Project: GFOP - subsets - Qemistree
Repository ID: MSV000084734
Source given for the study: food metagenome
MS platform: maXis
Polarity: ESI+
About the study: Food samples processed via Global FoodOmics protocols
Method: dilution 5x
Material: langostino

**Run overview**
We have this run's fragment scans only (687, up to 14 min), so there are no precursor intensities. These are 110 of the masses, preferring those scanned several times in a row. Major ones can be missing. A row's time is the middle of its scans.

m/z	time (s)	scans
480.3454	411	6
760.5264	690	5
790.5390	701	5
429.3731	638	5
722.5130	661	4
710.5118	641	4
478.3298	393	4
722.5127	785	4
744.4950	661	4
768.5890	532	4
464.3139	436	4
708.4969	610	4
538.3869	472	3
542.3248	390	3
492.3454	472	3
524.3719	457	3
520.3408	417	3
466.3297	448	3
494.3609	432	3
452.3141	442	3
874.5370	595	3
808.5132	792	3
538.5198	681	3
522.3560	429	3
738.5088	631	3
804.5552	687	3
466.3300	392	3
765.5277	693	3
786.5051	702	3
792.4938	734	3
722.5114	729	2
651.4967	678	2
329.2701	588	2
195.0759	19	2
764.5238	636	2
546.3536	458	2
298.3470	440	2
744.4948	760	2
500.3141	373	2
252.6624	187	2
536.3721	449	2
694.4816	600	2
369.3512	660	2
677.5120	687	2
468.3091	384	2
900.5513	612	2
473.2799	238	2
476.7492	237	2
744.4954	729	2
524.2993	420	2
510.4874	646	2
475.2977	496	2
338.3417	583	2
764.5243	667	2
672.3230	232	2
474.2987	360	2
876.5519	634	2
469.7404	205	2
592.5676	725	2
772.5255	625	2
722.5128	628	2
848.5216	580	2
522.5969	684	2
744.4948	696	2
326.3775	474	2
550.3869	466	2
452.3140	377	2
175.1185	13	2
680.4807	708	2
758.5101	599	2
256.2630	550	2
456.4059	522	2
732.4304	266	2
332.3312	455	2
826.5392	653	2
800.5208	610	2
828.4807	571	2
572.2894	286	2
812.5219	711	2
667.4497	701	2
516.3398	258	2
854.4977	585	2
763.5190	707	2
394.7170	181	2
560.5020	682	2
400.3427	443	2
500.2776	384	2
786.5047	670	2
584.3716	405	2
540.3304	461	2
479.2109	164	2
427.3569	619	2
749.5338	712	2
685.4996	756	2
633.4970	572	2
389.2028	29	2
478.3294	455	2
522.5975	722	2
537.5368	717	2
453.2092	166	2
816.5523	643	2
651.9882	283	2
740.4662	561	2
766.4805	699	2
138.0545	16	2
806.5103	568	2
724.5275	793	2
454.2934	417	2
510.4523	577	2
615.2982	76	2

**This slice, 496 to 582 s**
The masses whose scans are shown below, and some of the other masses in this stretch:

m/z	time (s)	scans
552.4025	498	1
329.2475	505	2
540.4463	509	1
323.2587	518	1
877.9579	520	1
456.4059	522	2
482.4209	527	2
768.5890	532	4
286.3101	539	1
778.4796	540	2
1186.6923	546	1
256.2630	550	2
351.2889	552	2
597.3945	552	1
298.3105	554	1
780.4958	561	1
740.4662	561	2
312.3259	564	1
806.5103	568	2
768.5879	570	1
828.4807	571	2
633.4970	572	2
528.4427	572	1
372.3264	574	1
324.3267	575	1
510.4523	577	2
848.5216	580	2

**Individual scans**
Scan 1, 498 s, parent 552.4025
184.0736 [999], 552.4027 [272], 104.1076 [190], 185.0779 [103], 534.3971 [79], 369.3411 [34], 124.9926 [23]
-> LPC 20:0, C28H58NO7P, [M+H]+; lysophosphatidylcholine by its class-specific fragments. Branching and the place of the chain on the backbone are not determined.
Peak assignments: 104.1076: C5H14NO+ | 552.4027: C28H59NO7P+ precursor

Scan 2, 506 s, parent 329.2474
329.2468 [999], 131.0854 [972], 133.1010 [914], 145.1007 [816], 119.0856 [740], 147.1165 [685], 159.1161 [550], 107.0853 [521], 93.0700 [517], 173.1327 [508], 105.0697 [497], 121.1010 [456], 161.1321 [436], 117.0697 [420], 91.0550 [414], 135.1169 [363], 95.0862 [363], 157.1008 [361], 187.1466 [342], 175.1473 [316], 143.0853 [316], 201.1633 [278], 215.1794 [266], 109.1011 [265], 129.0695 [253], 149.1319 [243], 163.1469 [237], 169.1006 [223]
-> The ion is C22H33O2+. Confidence 1.00. Likely class: Fatty Acyls.
Peak assignments: 91.0550: C7H7+ | 93.0700: C7H9+ | 95.0862: C7H11+ | 105.0697: C8H9+ | 107.0853: C8H11+ | 109.1011: C8H13+ | 117.0697: C9H9+ | 119.0856: C9H11+ | 121.1010: C9H13+ | 129.0695: C10H9+ | 131.0854: C10H11+ | 133.1010: C10H13+ | 135.1169: C10H15+ | 143.0853: C11H11+ | 145.1007: C11H13+ | 147.1165: C11H15+ | 149.1319: C11H17+ | 157.1008: C12H13+ | 159.1161: C12H15+ | 161.1321: C12H17+ | 169.1006: C13H13+ | 173.1327: C13H17+ | 175.1473: C13H19+ | 201.1633: C15H21+ | 215.1794: C16H23+ | 329.2468: C22H33O2+ precursor

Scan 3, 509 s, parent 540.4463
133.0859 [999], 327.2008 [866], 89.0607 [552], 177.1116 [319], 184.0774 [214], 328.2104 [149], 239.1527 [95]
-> [M+NH4]+ of C28H58O8; a weak lead is CCCCCCCCCCCCCCOCCOCCOCCOCCOCCOCCOCCO or something close to it. Confidence 0.59. Likely class: Organooxygen compounds.
Peak assignments: 327.2008: C14H31O8+

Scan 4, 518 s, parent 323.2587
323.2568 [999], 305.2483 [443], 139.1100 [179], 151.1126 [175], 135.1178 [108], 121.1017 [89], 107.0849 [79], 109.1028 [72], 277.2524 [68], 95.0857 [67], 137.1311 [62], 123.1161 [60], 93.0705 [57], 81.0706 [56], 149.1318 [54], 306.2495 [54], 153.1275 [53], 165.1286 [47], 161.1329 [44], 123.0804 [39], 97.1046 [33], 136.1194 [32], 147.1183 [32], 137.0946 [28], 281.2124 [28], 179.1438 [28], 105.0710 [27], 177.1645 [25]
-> C20H35O3+; most likely C20H34O3 as [M+H]+. No structure assigned. Confidence 0.97.
Peak assignments: 81.0706: C6H9+ | 93.0705: C7H9+ | 95.0857: C7H11+ | 107.0849: C8H11+ | 121.1017: C9H13+ | 123.0804: C8H11O+ | 123.1161: C9H15+ | 149.1318: C11H17+ | 151.1126: C10H15O+ | 153.1275: C10H17O+ | 161.1329: C12H17+ | 177.1645: C13H21+ | 179.1438: C12H19O+ | 277.2524: C19H33O+ loss of CH2O2 | 281.2124: C17H29O3+ loss of C3H6 | 305.2483: C20H33O2+ loss of H2O | 323.2568: C20H35O3+ precursor
Structure candidates for C20H34O3 [M+H]+, most likely first: 47% CCCc1oc(CCCCCCCCCCC(=O)O)c(C)c1C | 4% CC1=C(CCC(C)CCCC(C)CC(=O)O)C(C)(C)CCC1=O | 49% none of these

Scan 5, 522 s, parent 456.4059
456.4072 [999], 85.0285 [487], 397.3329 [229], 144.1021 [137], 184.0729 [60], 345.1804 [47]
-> acylcarnitine; CAR 20:0; C27H53NO4; [M+H]+.
Peak assignments: 85.0285: C4H5O2+ | 144.1021: C7H14NO2+ | 397.3329: C24H45O4+ loss of C3H9N | 456.4072: C27H54NO4+ precursor

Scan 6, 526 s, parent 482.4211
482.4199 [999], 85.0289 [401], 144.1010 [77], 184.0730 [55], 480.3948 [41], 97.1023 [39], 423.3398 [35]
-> The ion is C29H56NO4+. Confidence 1.00. Likely class: Fatty Acyls.
Peak assignments: 85.0289: C4H5O2+ | 144.1010: C7H14NO2+ | 482.4199: C29H56NO4+ precursor

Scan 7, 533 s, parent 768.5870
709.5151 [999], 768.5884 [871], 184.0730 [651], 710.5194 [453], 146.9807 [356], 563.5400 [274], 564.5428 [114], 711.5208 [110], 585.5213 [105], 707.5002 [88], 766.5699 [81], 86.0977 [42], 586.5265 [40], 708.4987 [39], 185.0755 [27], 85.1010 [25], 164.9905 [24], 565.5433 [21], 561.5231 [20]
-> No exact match. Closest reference: PC 34:1 ([M+Na]+ 782.5670), shifted by -13.9793 (+H2 -O). (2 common, 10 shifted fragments) That gives C42H84NO7P ([M+Na]+). The scaffold is a hypothesis.
Peak assignments: 563.5400: C37H71O3+ | 709.5151: C39H75NaO7P+ loss of C3H9N | 768.5884: C42H84NNaO7P+ precursor

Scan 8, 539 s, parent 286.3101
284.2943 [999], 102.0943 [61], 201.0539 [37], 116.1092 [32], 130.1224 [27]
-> The ion is C18H40NO+.

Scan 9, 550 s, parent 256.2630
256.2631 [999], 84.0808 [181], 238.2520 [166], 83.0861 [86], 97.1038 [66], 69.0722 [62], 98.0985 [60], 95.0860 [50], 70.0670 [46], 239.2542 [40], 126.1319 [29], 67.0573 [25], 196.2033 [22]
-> C16H34NO+; most likely C16H33NO as [M+H]+. No structure assigned. This scan alone may not settle the call. Confidence 0.80.
Peak assignments: 83.0861: C6H11+ | 84.0808: C5H10N+ | 95.0860: C7H11+ | 238.2520: C16H32N+ loss of H2O | 256.2631: C16H34NO+ precursor

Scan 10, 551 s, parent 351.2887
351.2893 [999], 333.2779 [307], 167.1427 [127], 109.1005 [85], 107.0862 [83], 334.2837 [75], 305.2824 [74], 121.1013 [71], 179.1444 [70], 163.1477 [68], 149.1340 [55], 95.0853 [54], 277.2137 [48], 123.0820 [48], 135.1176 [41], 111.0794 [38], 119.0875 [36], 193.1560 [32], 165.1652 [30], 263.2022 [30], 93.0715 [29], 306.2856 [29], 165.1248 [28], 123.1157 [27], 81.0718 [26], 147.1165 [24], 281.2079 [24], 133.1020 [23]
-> [M+H]+ of C22H38O3; a weak lead is 3,4-Dimethyl-5-pentyl-2-furanundecanoic acid, CCCCCc1oc(CCCCCCCCCCC(=O)O)c(C)c1C or something close to it. Confidence 0.52.
Peak assignments: 95.0853: C7H11+ | 107.0862: C8H11+ | 109.1005: C8H13+ | 121.1013: C9H13+ | 133.1020: C10H13+ | 135.1176: C10H15+ | 147.1165: C11H15+ | 163.1477: C12H19+ | 167.1427: C11H19O+ | 305.2824: C21H37O+ loss of CH2O2 | 333.2779: C22H37O2+ loss of H2O | 351.2893: C22H39O3+ precursor
Structure candidates for C22H38O3 [M+H]+, most likely first: 41% 3,4-Dimethyl-5-pentyl-2-furanundecanoic acid, CCCCCc1oc(CCCCCCCCCCC(=O)O)c(C)c1C | 4% 11-(5-hexyl-4-methylfuran-2-yl)undecanoic acid, CCCCCCc1oc(CCCCCCCCCCC(=O)O)cc1C | 55% none of these

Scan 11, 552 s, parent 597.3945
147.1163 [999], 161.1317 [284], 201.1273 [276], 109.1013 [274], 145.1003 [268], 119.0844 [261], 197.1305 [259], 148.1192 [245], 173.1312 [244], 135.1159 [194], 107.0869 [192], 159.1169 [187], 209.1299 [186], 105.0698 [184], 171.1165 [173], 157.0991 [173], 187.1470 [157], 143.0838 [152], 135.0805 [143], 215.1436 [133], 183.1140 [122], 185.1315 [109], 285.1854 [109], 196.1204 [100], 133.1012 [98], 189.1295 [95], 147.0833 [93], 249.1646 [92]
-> Small ions: 171.1165 C13H15+, 161.1317 C12H17+, 159.1169 C12H15+, 147.1163 C11H15+, 135.0805 C9H11O+, 133.1012 C10H13+, 109.1013 C8H13+, 105.0698 C8H9+. No confident formula. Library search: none.

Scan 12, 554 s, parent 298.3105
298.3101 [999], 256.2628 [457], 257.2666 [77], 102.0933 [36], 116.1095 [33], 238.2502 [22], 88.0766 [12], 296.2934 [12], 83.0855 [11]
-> C19H40NO+; most likely C19H39NO as [M+H]+. No structure assigned. This scan alone may not settle the call. Confidence 0.86.
Peak assignments: 256.2628: C16H34NO+ loss of C3H6 | 298.3101: C19H40NO+ precursor
Structure candidates for C19H39NO [M+H]+, most likely first: 36% Hexadecanoic acid propylamide, CCCCCCCCCCCCCCCC(=O)NCCC | 5% Palmitoylisopropylamide, CCCCCCCCCCCCCCCC(=O)NC(C)C | 59% none of these

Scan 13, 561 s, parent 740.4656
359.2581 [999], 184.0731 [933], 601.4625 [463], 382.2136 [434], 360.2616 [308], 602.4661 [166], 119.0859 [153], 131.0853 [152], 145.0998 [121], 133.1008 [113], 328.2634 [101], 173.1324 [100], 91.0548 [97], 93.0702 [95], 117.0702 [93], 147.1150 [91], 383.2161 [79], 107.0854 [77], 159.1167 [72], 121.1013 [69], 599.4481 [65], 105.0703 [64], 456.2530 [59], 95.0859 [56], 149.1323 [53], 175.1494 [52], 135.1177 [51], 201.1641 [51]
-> Small ions: 173.1324 C13H17+, 159.1167 C12H15+, 149.1323 C11H17+, 133.1008 C10H13+, 131.0853 C10H11+, 121.1013 C9H13+, 119.0859 C9H11+, 117.0702 C9H9+, 107.0854 C8H11+, 105.0703 C8H9+, 95.0859 C7H11+, 93.0702 C7H9+, 91.0548 C7H7+. No confident formula. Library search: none.

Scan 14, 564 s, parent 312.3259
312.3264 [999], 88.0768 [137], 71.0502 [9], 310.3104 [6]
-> Tentative composition C20H42NO+.

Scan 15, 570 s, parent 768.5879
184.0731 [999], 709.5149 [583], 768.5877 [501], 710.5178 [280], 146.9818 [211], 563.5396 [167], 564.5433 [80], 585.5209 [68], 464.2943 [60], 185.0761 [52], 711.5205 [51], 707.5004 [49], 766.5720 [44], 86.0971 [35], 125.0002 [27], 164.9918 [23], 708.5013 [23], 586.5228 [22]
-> Tentative composition C44H83NO7P+. Confidence 0.69. Likely class: Glycerophospholipids. This ion alone may not settle the call.
Peak assignments: 563.5396: C37H71O3+ | 709.5149: C41H74O7P+ loss of C3H9N | 768.5877: C44H83NO7P+ precursor

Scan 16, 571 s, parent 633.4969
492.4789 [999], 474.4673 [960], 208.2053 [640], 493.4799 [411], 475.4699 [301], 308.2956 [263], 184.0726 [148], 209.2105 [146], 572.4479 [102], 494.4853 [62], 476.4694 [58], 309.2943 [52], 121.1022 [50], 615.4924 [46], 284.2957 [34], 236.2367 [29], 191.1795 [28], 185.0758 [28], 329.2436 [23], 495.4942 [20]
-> The ion is C34H70N2O6P+. Confidence 1.00. Likely class: Organic phosphoric acids and derivatives.
Peak assignments: 208.2053: C14H26N+ | 308.2956: C20H38NO+ | 474.4673: C32H60NO+ | 492.4789: C32H62NO2+

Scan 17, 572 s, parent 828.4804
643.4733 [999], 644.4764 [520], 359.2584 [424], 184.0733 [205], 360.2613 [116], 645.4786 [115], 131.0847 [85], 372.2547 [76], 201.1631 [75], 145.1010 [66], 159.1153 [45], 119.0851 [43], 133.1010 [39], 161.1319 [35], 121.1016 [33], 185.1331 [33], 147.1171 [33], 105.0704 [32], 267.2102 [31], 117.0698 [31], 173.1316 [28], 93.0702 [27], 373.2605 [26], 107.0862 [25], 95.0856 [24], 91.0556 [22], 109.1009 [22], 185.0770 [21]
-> [M+H]+ of PS 40:10, C46H70NO10P (rule-based lipid annotation). Only the total of carbons and double bonds is known.
Peak assignments: 119.0851: C9H11+ | 131.0847: C10H11+ | 145.1010: C11H13+ | 201.1631: C15H21+ | 359.2584: C23H35O3+ | 372.2547: C23H34NO3+ | 643.4733: C43H63O4+

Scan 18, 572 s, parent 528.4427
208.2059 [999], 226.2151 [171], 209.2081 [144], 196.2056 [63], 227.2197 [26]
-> Likely the lipid Cer 34:6;O2 (C34H57NO3, [M+H]+). Confidence 0.72.
Peak assignments: 196.2056: C13H26N+ | 208.2059: C14H26N+

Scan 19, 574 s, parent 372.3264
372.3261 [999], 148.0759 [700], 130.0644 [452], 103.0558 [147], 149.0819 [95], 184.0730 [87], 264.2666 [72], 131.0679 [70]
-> Formula candidates: C25H42NO+, score 0.83. If right, neutral C25H41NO, [M+H]+. If C25H42NO+: assigned ions: 148.0759 C9H10NO+, 130.0644 C9H8N+. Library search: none.

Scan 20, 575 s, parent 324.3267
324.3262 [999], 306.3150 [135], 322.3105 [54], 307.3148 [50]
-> C21H42NO+; most likely C21H41NO as [M+H]+. No structure assigned. Confidence 0.84.
Peak assignments: 306.3150: C21H40N+ loss of H2O | 324.3262: C21H42NO+ precursor

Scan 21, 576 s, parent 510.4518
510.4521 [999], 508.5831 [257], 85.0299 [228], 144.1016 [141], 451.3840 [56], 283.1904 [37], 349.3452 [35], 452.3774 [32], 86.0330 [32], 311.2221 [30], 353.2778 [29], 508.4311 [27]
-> The ion is C31H60NO4+. This scan alone may not settle the call.

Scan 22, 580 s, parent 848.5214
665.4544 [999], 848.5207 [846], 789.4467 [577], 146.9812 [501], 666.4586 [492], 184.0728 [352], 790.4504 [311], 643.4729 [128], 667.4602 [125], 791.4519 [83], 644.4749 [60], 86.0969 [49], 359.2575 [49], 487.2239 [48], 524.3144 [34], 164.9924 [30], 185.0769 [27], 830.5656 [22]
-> Likely the lipid PC 40:10 (C48H76NO8P, [M+Na]+). Confidence 0.74.
Peak assignments: 86.0969: C5H12N+ | 146.9812: C2H5NaO4P+ | 359.2575: C23H35O3+ | 643.4729: C43H63O4+ | 789.4467: C45H67NaO8P+ loss of C3H9N | 790.4504: C45H68NaO8P+• | 848.5207: C48H76NNaO8P+ precursor

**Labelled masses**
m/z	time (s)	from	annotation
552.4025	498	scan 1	LPC 20:0, C28H58NO7P [M+H]+
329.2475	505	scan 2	C22H33O2+
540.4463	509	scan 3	tentatively CCCCCCCCCCCCCCOCCOCCOCCOCCOCCOCCOCCO or an isomer, C28H58O8 [M+NH4]+, usually a lab contaminant
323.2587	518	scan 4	probably C20H34O3 [M+H]+
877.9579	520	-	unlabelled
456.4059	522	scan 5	CAR 20:0, C27H53NO4 [M+H]+
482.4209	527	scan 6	C29H56NO4+
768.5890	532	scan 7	probably C42H84NO7P [M+Na]+
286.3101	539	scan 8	probably C18H40NO+
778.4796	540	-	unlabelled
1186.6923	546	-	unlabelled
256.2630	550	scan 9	probably C16H33NO [M+H]+
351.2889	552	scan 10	tentatively 3,4-Dimethyl-5-pentyl-2-furanundecanoic acid or an isomer, C22H38O3 [M+H]+
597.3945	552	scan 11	unlabelled
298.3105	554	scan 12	probably C19H39NO [M+H]+
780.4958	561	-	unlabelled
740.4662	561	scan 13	unlabelled
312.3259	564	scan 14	tentatively C20H42NO+
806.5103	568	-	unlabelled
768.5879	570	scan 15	tentatively C44H83NO7P+
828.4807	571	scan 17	PS 40:10, C46H70NO10P [M+H]+
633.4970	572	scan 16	C34H70N2O6P+
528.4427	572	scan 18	likely Cer 34:6;O2, C34H57NO3 [M+H]+
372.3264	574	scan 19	unlabelled
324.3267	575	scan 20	probably C21H41NO [M+H]+
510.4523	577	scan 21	probably C31H60NO4+
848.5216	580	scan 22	likely PC 40:10, C48H76NO8P [M+Na]+